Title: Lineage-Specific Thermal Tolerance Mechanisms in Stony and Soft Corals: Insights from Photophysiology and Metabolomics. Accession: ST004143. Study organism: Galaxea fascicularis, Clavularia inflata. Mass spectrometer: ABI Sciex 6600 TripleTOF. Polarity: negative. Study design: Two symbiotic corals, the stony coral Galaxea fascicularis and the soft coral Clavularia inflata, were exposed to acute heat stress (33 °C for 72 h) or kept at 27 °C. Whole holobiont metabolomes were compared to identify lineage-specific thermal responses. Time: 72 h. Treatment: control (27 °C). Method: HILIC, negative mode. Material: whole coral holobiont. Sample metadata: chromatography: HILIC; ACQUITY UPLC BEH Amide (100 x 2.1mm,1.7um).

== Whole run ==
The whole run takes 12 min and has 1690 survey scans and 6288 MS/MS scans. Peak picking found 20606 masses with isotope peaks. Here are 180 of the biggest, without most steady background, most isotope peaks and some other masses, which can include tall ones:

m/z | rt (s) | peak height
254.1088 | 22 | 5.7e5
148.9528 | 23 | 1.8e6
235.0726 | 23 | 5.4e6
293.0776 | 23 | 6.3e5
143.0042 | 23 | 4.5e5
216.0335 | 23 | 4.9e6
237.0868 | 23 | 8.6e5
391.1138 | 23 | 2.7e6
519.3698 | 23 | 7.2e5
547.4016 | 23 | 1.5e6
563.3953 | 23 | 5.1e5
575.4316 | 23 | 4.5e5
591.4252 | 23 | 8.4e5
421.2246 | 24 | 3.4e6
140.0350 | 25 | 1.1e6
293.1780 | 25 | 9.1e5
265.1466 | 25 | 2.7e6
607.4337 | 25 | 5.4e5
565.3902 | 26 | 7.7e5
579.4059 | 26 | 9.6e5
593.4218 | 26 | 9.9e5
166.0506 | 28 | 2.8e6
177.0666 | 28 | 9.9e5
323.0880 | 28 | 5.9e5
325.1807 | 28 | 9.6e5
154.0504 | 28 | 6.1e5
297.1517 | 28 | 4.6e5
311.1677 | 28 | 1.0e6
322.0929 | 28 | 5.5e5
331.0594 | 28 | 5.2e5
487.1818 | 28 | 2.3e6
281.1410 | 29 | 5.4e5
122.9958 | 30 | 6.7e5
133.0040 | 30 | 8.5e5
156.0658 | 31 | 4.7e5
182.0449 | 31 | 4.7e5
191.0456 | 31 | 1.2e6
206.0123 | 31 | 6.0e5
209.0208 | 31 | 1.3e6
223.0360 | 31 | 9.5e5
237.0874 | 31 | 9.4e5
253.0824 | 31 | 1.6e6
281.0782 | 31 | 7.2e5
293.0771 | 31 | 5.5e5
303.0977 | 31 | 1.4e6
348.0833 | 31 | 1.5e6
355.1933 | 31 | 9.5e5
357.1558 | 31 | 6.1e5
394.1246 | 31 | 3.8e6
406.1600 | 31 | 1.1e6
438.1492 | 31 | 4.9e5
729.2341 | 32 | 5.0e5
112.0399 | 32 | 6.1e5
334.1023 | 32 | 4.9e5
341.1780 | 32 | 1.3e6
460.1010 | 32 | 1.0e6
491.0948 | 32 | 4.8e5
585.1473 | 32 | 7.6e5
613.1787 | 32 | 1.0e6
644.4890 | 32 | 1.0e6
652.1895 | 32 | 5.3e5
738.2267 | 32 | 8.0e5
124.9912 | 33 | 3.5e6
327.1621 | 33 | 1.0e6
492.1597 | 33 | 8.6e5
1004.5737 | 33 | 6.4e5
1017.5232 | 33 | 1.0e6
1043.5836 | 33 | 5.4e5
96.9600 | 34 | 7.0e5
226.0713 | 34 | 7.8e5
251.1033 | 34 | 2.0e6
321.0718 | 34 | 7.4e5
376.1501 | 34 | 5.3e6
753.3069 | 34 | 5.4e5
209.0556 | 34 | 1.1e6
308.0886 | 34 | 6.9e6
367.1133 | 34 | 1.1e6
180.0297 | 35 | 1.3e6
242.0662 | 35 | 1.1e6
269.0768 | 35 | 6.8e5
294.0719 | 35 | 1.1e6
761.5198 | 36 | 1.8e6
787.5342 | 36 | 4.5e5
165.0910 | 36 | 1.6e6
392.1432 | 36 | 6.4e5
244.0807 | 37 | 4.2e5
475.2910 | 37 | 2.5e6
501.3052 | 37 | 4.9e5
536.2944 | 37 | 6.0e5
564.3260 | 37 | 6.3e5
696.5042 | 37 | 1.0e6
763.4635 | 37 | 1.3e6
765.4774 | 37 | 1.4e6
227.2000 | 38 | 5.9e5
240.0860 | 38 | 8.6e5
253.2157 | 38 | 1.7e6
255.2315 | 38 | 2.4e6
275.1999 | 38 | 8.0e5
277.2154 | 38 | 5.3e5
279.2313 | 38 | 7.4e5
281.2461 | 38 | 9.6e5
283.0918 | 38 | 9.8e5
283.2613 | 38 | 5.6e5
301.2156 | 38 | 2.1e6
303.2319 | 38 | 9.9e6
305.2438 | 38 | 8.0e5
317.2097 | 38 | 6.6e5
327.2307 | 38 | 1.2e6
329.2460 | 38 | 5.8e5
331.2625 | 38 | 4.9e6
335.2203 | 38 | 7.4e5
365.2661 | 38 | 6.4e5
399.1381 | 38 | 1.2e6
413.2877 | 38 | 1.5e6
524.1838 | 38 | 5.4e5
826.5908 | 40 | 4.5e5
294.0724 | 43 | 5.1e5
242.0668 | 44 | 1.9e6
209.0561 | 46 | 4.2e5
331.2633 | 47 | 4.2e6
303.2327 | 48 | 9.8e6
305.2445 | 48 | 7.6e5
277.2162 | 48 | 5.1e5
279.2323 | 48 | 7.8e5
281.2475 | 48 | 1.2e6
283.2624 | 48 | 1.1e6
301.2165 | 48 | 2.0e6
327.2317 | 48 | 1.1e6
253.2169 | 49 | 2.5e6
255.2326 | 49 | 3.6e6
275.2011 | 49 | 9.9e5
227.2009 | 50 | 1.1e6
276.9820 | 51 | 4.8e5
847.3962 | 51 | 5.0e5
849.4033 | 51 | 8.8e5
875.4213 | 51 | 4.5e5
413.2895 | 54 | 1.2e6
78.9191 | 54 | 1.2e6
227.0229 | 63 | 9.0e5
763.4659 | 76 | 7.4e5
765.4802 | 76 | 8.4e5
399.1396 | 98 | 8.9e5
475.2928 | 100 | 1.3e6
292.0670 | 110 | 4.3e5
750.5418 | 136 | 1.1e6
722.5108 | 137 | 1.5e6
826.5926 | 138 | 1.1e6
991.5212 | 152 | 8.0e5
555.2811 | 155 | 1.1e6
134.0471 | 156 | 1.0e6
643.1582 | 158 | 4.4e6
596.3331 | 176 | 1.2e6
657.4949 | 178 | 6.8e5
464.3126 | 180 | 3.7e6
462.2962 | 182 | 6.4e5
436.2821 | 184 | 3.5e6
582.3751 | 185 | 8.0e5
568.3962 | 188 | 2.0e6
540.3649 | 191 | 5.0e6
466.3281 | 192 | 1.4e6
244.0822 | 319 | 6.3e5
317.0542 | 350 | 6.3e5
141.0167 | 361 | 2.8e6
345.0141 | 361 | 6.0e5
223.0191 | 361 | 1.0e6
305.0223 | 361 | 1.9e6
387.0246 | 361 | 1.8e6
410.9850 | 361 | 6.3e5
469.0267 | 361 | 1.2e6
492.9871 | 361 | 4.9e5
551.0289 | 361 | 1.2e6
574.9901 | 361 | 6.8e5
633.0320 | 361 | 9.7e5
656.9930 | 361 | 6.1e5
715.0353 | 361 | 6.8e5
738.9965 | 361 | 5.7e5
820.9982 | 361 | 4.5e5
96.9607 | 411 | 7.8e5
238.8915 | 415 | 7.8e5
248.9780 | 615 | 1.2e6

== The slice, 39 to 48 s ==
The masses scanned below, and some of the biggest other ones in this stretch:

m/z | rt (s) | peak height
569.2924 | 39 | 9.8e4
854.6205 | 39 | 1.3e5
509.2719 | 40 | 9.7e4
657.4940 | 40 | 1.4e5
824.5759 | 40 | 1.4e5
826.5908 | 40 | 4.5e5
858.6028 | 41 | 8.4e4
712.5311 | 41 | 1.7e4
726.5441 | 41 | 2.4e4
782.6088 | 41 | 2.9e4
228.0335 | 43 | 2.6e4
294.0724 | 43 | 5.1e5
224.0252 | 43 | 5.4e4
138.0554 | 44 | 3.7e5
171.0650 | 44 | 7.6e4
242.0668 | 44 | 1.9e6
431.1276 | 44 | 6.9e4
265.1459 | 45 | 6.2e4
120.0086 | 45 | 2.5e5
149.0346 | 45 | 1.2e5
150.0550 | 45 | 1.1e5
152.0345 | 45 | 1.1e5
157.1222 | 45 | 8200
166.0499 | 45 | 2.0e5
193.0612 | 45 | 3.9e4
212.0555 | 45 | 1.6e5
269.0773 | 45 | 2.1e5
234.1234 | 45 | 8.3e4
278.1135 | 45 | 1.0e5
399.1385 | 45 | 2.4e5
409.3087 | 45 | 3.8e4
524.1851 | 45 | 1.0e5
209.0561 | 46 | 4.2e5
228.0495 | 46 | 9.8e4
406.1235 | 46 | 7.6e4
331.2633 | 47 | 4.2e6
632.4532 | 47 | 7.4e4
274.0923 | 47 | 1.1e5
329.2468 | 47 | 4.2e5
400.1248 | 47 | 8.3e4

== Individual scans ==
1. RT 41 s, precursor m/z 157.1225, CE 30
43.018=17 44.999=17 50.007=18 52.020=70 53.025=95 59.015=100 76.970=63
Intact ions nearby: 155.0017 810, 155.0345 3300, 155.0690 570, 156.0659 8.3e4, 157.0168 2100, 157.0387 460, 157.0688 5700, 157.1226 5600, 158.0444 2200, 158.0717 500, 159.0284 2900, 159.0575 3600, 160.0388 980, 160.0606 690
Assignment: C9H17O2-; most likely C9H18O2 as [M-H]-. No structure assigned. Much of the strong signal is not assigned to this ion. The spectrum may be mixed.

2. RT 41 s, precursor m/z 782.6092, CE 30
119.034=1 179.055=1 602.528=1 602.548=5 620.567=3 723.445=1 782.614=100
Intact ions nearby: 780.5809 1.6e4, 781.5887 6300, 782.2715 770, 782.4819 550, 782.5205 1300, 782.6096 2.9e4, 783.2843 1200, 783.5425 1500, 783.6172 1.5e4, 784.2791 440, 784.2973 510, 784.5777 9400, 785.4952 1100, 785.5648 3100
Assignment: The ion is C45H84NO9-. (p = 0.98).
Assigned peaks: 782.614 precursor; 620.567 C39H74NO4-; 602.548 C39H72NO3-; 602.528 C42H68NO-; 179.055 C6H11O6-; 119.034 C4H7O4-

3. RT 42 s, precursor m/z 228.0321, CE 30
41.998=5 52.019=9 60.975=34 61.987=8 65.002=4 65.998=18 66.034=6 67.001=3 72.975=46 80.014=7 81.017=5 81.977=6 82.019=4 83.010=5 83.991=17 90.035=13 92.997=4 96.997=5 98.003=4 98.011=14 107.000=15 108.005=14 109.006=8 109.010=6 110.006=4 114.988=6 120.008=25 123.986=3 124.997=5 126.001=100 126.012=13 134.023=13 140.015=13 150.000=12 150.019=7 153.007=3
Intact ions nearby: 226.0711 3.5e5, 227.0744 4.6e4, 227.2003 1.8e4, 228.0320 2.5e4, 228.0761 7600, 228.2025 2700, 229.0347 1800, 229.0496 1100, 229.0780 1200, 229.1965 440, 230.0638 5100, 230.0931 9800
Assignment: C9H10NO4S-; most likely C9H11NO4S as [M-H]-. No structure assigned. (p = 0.85).
Assigned peaks: 150.019 C7H4NO3-; 126.001 C5H4NOS-; 110.006 C5H4NS-; 96.997 CH5O3S-; 90.035 C6H4N-; 83.991 C3H2NS-; 81.977 C3NS-; 80.014 C4H2NO-; 72.975 C2HOS-; 66.034 C4H4N-; 65.998 C3NO-; 60.975 CHOS-; 52.019 C3H2N-; 41.998 CNO-

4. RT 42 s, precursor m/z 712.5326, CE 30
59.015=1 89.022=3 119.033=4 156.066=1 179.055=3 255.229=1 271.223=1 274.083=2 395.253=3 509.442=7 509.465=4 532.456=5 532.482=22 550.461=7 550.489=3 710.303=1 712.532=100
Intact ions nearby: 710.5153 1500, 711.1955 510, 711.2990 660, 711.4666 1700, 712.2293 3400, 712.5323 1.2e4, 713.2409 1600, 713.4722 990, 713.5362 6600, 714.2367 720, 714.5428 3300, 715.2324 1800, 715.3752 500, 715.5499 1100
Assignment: Likely the lipid HexCer 34:2;O3 (C40H75NO9, [M-H]-). (p = 0.79).
Assigned peaks: 712.532 precursor; 550.489 C34H64NO4-; 550.461 C37H60NO2-; 532.482 C38H62N-; 179.055 C6H11O6-; 156.066 C7H10NO3-; 119.033 C4H7O4-; 59.015 C2H3O2-

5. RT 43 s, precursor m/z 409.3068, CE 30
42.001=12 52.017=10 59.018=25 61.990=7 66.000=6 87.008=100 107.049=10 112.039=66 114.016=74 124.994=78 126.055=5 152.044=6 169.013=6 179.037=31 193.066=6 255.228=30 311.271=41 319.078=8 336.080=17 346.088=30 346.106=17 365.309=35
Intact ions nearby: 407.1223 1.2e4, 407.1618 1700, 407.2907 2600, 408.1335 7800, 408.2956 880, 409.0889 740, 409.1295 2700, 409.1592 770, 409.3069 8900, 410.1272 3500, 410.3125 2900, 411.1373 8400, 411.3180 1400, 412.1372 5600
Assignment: The ion is C28H41O2-. A better scan would help confirm this. Much of the strong signal is not assigned to this ion.

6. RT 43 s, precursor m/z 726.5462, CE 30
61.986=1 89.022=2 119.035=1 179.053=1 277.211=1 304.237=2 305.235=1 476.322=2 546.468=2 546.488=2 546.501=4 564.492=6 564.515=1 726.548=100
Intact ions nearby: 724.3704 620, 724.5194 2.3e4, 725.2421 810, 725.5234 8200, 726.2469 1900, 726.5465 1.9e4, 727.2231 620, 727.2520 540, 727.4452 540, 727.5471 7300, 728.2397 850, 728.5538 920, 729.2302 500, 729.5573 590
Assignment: The ion is C41H76NO9-. (p = 0.91). Class: Sphingolipids.
Assigned peaks: 726.548 precursor; 564.515 C39H66NO-; 546.501 C39H64N-; 546.488 C35H64NO3-; 476.322 C24H46NO8-; 305.235 C16H33O5-; 119.035 C4H7O4-

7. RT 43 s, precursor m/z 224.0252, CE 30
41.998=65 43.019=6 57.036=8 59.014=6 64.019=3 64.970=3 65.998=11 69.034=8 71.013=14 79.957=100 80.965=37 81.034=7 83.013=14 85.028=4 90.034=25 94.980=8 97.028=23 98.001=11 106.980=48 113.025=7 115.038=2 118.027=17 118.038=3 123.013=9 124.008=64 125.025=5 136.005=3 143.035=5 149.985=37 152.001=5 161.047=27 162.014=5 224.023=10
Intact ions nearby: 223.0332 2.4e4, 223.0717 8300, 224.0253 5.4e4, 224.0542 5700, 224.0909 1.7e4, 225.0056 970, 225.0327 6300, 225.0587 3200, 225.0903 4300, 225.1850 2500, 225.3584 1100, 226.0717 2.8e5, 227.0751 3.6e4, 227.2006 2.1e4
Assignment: The ion is C6H10NO6S-. (p = 0.95).
Assigned peaks: 224.023 precursor; 161.047 C6H9O5-; 152.001 C3H6NO4S-; 149.985 C3H4NO4S-; 143.035 C6H7O4-; 125.025 C6H5O3-; 124.008 C2H6NO3S-; 123.013 C3H7O3S-; 113.025 C5H5O3-; 106.980 C2H3O3S-; 97.028 C5H5O2-; 94.980 CH3O3S-; 90.034 C6H4N-; 83.013 C4H3O2-; 81.034 C5H5O-; 80.965 HO3S-; 71.013 C3H3O2-; 69.034 C4H5O-; 65.998 C3NO-; 59.014 C2H3O2-; 57.036 C3H5O-; 43.019 C2H3O-; 41.998 CNO-

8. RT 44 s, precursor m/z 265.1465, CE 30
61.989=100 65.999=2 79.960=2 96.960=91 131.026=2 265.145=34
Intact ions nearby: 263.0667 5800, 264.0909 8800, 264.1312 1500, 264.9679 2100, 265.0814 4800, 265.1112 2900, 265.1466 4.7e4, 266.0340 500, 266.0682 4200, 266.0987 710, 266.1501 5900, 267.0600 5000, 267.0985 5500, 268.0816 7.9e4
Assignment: Ion formula probably C12H25O4S-. A better scan would help confirm this.

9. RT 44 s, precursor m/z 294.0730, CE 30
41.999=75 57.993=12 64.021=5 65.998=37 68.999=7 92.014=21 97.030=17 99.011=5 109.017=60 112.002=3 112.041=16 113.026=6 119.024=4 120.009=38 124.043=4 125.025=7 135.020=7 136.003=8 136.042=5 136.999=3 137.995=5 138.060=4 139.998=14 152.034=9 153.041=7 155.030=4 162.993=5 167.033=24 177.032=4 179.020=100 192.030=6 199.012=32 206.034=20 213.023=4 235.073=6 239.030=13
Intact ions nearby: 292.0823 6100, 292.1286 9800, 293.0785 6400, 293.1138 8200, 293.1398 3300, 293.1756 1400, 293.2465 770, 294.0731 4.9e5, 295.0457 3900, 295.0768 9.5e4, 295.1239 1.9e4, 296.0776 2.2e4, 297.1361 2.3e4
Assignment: Ion formula probably C12H12N3O6-. (p = 0.79).
Assigned peaks: 239.030 C9H7N2O6-; 235.073 C11H11N2O4-; 192.030 C9H6NO4-; 177.032 C8H5N2O3-; 155.030 C2H7N2O6-; 152.034 C7H6NO3-; 137.995 C4N3O3-; 136.042 C7H6NO2-; 125.025 C6H5O3-; 113.026 C5H5O3-; 112.041 C5H6NO2-; 97.030 C5H5O2-; 68.999 C3HO2-; 65.998 C3NO-; 57.993 CNO2-; 41.999 CNO-

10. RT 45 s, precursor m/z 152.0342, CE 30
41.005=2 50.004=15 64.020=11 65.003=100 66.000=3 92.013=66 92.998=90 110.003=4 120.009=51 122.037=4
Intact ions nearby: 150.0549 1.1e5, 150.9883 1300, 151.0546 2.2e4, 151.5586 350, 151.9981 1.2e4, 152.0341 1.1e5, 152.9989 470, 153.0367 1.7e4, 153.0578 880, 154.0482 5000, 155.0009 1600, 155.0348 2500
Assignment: The ion is C7H6NO3-. (p = 1.00).
Assigned peaks: 65.003 C4HO-; 64.020 C4H2N-; 50.004 C3N-

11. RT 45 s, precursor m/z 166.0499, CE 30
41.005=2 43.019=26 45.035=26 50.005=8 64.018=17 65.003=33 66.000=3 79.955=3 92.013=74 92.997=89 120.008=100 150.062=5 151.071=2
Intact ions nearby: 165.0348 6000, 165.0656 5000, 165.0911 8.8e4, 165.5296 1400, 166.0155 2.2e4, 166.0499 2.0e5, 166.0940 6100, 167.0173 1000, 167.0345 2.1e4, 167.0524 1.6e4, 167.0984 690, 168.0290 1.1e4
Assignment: The ion is C8H8NO3-. (p = 0.99).
Assigned peaks: 65.003 C4HO-; 64.018 C4H2N-; 50.005 C3N-; 45.035 C2H5O-; 43.019 C2H3O-

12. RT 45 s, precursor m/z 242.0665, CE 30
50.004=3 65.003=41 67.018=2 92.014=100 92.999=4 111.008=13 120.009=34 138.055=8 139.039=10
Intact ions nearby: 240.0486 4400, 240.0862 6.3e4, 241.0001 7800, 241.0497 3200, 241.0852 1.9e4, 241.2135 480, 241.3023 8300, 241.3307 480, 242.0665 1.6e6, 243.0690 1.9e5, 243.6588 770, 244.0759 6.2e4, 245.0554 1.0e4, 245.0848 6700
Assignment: Ion formula probably C10H12NO6-. (p = 0.72).
Assigned peaks: 139.039 C7H7O3-; 138.055 C7H8NO2-; 111.008 C5H3O3-; 65.003 C4HO-

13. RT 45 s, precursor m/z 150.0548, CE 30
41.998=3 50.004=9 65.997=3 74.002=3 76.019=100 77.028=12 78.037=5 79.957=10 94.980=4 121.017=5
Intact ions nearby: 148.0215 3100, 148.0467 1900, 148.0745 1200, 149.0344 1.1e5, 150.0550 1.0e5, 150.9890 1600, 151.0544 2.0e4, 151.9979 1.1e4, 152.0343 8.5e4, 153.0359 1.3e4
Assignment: The ion is C8H8NO2-. (p = 0.94).
Assigned peaks: 50.004 C3N-

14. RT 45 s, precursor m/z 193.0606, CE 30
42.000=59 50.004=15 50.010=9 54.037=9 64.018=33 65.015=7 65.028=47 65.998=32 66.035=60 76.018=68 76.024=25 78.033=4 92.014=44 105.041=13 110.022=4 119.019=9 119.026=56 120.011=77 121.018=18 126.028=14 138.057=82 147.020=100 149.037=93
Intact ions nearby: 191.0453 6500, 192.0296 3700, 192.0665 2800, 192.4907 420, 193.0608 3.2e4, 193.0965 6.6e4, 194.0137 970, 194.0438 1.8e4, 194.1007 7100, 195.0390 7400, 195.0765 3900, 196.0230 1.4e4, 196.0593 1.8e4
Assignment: Ion formula probably C9H9N2O3-. (p = 0.89) The spectrum may be mixed.
Assigned peaks: 149.037 C7H5N2O2-; 138.057 C7H8NO2-; 66.035 C4H4N-; 65.998 C3NO-; 65.015 C3HN2-; 64.018 C4H2N-; 54.037 C3H4N-; 50.004 C3N-; 42.000 CNO-

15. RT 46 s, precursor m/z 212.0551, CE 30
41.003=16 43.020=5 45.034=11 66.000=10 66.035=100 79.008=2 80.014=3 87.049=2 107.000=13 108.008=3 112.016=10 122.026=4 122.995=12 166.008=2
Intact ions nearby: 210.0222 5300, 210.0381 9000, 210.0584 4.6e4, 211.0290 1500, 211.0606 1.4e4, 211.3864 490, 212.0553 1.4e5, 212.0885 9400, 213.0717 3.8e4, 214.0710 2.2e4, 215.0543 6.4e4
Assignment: The ion is C9H10NO5-. (p = 0.97).
Assigned peaks: 107.000 C2H3O5-; 66.035 C4H4N-; 66.000 C3NO-; 45.034 C2H5O-; 43.020 C2H3O-; 41.003 C2HO-

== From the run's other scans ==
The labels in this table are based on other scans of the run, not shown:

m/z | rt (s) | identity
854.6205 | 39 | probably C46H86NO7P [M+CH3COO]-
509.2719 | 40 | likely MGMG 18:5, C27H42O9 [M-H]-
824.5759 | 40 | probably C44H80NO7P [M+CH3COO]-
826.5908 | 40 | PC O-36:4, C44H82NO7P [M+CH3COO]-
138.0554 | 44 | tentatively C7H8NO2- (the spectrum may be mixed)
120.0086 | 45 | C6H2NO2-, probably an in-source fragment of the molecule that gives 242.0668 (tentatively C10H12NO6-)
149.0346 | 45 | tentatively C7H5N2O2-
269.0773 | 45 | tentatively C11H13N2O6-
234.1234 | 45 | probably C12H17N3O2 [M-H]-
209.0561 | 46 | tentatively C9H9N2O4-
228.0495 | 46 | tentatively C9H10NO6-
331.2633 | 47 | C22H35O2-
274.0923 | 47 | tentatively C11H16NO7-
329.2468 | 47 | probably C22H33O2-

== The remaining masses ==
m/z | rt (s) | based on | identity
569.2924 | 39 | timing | probably [M+CH3COO]- of the molecule that gives 509.2719 (likely MGMG 18:5)
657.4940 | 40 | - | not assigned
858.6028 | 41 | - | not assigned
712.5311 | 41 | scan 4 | likely HexCer 34:2;O3, C40H75NO9 [M-H]-
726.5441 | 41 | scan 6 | C41H76NO9-
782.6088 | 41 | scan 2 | C45H84NO9-
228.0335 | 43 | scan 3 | probably C9H11NO4S [M-H]-
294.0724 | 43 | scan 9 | tentatively C12H12N3O6-
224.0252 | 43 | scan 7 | C6H10NO6S-
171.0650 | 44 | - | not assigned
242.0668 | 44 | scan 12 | tentatively C10H12NO6-
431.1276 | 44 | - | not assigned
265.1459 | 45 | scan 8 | tentatively C12H25O4S-
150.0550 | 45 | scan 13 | C8H8NO2-
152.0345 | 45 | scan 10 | C7H6NO3-
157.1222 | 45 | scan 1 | probably C9H18O2 [M-H]- (the spectrum may be mixed)
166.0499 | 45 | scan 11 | C8H8NO3-
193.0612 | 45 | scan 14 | tentatively C9H9N2O3- (the spectrum may be mixed)
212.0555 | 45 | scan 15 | C9H10NO5-
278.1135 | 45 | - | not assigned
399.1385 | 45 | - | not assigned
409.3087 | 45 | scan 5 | probably C28H41O2- (the spectrum may be mixed)
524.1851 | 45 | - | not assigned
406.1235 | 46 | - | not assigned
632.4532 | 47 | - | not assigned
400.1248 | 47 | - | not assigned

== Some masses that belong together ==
- At 40 s, 2 masses probably come from one molecule, likely MGMG 18:5 (C27H42O9): 509.2719 [M-H]- and 569.2924 [M+CH3COO]-.